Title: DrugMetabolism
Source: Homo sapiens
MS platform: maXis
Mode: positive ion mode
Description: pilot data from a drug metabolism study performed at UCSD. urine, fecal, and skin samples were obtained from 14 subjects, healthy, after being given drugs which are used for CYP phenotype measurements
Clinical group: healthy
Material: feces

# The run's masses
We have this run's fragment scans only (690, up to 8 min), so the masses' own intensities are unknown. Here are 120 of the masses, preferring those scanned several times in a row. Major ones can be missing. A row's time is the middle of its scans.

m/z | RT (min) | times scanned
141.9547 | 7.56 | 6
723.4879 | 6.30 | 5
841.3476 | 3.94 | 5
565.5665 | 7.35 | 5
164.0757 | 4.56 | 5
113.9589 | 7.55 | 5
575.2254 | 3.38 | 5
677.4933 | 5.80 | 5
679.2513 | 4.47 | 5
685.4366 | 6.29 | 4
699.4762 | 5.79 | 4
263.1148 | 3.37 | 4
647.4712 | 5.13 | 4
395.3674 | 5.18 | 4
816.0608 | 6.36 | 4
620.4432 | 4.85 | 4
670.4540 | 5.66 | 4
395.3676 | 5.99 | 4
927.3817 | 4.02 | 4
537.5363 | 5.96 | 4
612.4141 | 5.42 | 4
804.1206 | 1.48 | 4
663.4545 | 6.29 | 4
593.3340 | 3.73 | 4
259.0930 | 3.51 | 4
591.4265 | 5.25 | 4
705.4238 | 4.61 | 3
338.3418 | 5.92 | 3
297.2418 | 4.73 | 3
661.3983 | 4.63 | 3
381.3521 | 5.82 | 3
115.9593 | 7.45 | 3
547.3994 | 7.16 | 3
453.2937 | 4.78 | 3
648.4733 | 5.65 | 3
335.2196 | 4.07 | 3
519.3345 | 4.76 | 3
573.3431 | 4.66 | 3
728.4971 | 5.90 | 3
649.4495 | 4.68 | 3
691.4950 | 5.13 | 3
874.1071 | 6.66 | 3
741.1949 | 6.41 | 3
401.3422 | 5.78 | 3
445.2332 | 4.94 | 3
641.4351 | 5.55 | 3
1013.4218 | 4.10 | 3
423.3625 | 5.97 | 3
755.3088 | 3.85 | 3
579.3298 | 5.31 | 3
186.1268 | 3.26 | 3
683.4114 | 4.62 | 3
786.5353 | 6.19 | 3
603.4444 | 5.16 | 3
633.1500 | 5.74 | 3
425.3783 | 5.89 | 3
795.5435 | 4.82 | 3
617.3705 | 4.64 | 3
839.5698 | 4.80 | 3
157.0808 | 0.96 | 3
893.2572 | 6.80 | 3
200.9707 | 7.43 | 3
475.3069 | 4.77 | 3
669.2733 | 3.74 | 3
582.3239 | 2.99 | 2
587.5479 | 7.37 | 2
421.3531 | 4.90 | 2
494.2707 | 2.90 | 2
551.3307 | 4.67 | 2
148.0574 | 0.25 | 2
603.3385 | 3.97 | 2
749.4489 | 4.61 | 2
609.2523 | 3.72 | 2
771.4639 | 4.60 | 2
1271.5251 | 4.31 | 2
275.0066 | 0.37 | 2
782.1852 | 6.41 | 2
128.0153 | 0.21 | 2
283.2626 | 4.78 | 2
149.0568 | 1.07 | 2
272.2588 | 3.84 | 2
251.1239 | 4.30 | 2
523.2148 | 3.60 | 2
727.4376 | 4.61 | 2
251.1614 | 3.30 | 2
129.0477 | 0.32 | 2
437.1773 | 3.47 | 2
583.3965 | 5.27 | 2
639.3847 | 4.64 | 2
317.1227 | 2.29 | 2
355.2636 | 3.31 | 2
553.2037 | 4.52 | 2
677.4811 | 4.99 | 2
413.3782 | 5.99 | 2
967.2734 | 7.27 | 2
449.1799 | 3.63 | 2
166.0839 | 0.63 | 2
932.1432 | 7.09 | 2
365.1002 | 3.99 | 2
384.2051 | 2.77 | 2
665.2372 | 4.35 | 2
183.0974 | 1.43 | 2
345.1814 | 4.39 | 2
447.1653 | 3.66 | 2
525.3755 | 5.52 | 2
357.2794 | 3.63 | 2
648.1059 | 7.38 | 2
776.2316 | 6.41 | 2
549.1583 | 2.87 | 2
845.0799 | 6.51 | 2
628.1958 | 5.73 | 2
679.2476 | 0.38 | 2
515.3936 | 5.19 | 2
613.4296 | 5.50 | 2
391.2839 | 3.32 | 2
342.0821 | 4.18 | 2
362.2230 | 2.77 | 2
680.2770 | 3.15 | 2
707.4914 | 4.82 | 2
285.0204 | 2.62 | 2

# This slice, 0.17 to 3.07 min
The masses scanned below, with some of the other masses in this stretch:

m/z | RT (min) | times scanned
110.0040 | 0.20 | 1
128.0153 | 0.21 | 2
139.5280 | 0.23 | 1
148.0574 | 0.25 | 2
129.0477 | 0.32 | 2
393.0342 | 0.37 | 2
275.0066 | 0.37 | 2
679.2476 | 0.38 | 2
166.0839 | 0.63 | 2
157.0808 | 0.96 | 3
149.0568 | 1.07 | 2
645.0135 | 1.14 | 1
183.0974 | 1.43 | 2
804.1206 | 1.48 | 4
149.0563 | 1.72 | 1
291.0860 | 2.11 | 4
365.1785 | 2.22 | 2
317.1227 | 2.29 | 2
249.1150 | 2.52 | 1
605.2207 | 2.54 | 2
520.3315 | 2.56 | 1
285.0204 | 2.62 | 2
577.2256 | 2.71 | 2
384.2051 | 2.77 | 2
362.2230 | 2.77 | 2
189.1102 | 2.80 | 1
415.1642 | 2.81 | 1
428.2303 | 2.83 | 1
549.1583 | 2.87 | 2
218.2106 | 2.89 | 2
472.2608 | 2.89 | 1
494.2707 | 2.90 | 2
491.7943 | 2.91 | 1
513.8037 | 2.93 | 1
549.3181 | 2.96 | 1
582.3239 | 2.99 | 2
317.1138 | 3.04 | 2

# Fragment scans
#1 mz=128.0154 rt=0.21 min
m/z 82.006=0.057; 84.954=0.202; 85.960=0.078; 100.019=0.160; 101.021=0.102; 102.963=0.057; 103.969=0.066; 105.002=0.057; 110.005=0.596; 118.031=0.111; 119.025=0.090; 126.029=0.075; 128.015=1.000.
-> Tentatively Pyrithione, On1ccccc1=S (C5H5NOS, [M+H]+).

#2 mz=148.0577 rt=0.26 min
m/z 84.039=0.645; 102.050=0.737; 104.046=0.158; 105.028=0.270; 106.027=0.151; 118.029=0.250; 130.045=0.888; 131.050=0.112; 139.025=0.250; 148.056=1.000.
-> Tentative composition C3H11NNaO4+. Another ion of the same compound would help confirm this.

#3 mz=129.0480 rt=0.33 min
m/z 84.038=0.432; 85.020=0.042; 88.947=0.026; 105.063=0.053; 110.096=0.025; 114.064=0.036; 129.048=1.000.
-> Unknown.

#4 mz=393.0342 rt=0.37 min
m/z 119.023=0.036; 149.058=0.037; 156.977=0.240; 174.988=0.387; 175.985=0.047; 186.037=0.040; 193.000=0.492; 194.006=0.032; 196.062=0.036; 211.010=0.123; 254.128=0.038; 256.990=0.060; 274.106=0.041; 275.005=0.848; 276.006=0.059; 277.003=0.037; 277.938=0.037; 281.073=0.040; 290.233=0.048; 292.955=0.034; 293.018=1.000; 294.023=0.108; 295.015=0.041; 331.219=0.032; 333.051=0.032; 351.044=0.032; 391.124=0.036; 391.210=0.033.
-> Likely metal adduct ion.

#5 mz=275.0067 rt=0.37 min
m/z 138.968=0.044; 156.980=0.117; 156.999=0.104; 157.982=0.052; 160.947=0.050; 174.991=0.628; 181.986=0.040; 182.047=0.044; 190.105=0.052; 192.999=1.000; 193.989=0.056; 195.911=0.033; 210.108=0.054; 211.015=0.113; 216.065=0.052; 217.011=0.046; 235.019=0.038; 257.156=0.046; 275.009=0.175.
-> Likely metal adduct ion. This scan alone may not settle the call.

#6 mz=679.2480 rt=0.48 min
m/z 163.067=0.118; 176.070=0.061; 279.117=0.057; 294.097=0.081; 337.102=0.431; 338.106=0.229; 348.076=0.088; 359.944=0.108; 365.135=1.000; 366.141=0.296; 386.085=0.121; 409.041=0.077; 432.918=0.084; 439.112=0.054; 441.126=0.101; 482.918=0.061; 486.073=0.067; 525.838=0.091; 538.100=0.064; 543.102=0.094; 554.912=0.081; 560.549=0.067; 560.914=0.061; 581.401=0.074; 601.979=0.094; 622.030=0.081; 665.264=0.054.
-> Unassigned.

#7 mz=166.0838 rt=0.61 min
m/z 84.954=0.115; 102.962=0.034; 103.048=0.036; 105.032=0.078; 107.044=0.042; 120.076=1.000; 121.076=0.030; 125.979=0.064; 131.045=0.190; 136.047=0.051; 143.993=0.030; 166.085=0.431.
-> Formula candidates: C4H12N3O4+ 0.12.

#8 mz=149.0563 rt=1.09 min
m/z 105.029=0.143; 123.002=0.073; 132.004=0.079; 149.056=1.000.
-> Tentative composition C7H10NaO2+. This scan alone may not settle the call.

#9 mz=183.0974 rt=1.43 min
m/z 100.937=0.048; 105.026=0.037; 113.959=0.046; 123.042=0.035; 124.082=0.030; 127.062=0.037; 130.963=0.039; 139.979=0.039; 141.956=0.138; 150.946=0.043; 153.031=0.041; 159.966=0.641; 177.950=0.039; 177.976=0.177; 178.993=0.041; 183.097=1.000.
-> Likely inorganic or metal-containing ion. This scan alone may not settle the call.

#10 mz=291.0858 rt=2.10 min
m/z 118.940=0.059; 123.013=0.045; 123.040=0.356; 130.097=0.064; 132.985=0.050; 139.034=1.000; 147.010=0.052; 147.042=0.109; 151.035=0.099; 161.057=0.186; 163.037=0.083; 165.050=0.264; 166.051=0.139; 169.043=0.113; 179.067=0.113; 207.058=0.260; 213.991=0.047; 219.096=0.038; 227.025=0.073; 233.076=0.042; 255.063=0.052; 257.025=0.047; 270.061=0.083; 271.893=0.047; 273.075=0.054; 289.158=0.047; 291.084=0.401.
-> Composition C15H15O6+; not identified further. This scan alone may not settle the call. Much of the strong signal is not assigned to this ion.

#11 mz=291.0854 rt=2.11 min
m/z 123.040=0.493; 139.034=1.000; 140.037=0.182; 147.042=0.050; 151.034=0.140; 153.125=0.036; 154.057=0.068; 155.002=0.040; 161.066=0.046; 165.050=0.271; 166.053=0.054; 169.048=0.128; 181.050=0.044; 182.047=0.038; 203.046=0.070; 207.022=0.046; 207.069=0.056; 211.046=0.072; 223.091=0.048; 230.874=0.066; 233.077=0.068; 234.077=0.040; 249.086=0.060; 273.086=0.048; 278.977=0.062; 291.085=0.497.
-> Composition C15H15O6+; not identified further. This scan alone may not settle the call. Much of the strong signal is not assigned to this ion.

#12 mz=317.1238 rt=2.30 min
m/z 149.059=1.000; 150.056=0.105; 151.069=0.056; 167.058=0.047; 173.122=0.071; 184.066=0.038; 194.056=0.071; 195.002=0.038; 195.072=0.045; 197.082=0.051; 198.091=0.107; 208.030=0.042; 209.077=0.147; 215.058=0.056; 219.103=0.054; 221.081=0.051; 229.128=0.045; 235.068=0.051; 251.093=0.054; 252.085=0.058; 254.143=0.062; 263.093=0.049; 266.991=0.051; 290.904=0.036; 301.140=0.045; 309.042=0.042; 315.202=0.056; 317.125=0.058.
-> C14H21O8+; most likely C14H20O8 as [M+H]+. No structure assigned. This scan alone may not settle the call.
Annotated peaks:
317.125: C14H21O8+ (precursor)
251.093: C13H15O5+
221.081: C12H13O4+
197.082: C10H13O4+
149.059: C9H9O2+

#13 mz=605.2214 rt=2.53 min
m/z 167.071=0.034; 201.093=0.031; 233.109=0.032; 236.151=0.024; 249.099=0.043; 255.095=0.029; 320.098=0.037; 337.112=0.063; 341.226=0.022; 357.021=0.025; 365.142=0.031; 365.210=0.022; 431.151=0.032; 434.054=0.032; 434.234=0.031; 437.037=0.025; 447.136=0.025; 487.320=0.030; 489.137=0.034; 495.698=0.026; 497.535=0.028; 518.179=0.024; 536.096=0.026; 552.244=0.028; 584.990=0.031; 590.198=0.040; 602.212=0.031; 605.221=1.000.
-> Tentative composition C28H38NaO13+. This scan alone may not settle the call.

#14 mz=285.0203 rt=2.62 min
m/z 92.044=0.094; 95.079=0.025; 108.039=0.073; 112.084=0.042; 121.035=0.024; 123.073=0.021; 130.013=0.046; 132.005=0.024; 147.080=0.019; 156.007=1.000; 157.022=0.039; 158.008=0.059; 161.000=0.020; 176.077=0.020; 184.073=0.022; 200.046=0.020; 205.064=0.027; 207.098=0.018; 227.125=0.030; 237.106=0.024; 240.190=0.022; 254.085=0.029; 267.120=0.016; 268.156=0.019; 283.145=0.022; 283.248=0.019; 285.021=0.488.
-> Tentatively Sulfachloropyridazine, Nc1ccc(S(=O)(=O)Nc2ccc(Cl)nn2)cc1 (C10H9ClN4O2S, [M+H]+).
Ranked candidates for C10H9ClN4O2S [M+H]+:
0.62 Sulfachloropyridazine, Nc1ccc(S(=O)(=O)Nc2ccc(Cl)nn2)cc1
0.38 other

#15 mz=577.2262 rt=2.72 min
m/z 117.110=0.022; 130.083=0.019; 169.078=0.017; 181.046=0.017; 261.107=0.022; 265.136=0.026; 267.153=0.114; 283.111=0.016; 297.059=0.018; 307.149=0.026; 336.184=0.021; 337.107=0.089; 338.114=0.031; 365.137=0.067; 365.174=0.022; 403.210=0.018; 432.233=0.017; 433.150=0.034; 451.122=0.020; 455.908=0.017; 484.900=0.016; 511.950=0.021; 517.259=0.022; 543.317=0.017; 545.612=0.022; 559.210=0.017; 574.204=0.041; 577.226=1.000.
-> C27H38NaO12+; most likely C27H38O12 as [M+Na]+. No structure assigned. Another ion of the same compound would help confirm this.
Annotated peaks:
559.210: C27H36NaO11+ (H2O lost)
433.150: C22H25O9+
337.107: C11H22NaO10+
267.153: C13H24NaO4+
261.107: C13H18NaO4+
181.046: C7H10NaO4+

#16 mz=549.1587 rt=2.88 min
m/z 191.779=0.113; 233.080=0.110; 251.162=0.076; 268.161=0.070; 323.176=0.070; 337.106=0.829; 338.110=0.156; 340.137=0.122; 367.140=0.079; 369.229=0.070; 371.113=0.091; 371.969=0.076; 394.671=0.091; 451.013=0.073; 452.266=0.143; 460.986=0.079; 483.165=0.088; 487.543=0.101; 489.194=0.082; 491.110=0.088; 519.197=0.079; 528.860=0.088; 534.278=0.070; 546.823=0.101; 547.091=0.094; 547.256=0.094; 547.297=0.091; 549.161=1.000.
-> Tentative composition C24H30NaO13+. Another ion of the same compound would help confirm this.

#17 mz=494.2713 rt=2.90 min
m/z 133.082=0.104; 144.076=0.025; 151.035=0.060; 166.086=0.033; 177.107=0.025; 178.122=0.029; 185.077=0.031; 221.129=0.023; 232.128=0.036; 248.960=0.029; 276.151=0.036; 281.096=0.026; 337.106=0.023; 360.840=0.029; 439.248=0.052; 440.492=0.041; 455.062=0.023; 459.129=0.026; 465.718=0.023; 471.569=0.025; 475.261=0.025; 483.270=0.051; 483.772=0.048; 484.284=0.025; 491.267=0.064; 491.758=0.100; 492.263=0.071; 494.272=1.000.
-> Tentative composition C26H40NO8+. Another ion of the same compound would help confirm this.

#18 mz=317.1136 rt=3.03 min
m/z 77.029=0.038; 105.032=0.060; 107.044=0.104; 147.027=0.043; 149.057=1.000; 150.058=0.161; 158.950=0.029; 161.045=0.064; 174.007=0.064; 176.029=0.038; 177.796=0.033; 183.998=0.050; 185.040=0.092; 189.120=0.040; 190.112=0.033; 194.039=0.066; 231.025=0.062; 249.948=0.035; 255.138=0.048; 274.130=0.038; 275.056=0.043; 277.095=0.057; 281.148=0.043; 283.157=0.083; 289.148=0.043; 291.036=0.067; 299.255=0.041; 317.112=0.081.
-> C19H18NaO3+; most likely C19H18O3 as [M+Na]+. No structure assigned. Another ion of the same compound would help confirm this.
Annotated peaks:
317.112: C19H18NaO3+ (precursor)
149.057: C7H10NaO2+

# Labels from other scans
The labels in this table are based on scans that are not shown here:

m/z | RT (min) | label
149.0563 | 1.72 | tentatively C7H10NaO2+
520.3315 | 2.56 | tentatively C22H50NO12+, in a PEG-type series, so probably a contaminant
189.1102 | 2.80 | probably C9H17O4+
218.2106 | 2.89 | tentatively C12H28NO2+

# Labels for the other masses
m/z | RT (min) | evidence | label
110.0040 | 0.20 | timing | probably [M+H-H2O]+ of the molecule that gives 128.0153 (tentatively Pyrithione)
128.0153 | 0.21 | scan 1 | tentatively Pyrithione, C5H5NOS [M+H]+
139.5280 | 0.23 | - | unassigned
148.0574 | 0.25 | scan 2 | tentatively C3H11NNaO4+
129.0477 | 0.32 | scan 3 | unassigned
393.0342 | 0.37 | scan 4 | probably a metal adduct ion
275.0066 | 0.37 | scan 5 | probably a metal adduct ion
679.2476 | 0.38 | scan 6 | unassigned
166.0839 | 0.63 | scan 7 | unassigned
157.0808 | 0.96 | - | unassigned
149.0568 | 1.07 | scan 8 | tentatively C7H10NaO2+
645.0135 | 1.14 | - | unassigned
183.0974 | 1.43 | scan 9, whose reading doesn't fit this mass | unassigned
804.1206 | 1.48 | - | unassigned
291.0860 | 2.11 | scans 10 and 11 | probably C15H15O6+ (the spectrum may be mixed)
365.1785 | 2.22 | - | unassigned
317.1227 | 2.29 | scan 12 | probably C14H20O8 [M+H]+
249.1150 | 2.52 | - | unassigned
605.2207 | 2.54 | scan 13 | tentatively C28H38NaO13+
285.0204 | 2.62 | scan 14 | tentatively Sulfachloropyridazine, C10H9ClN4O2S [M+H]+, often an added standard
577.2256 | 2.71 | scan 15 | probably C27H38O12 [M+Na]+
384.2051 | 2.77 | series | probably an ethoxylated polymer, in a series with steps of C2H4O
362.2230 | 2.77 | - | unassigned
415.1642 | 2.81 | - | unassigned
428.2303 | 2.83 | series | probably an ethoxylated polymer, in a series with steps of C2H4O
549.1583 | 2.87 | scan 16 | tentatively C24H30NaO13+
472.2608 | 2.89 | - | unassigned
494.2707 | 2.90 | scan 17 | tentatively C26H40NO8+
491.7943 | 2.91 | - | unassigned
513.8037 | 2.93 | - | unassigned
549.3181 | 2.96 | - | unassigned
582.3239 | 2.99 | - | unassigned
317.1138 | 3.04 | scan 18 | probably C19H18O3 [M+Na]+

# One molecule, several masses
- At 0.21 min, 2 masses probably come from one molecule, tentatively Pyrithione (C5H5NOS): 128.0153 [M+H]+ and 110.0040 [M+H-H2O]+.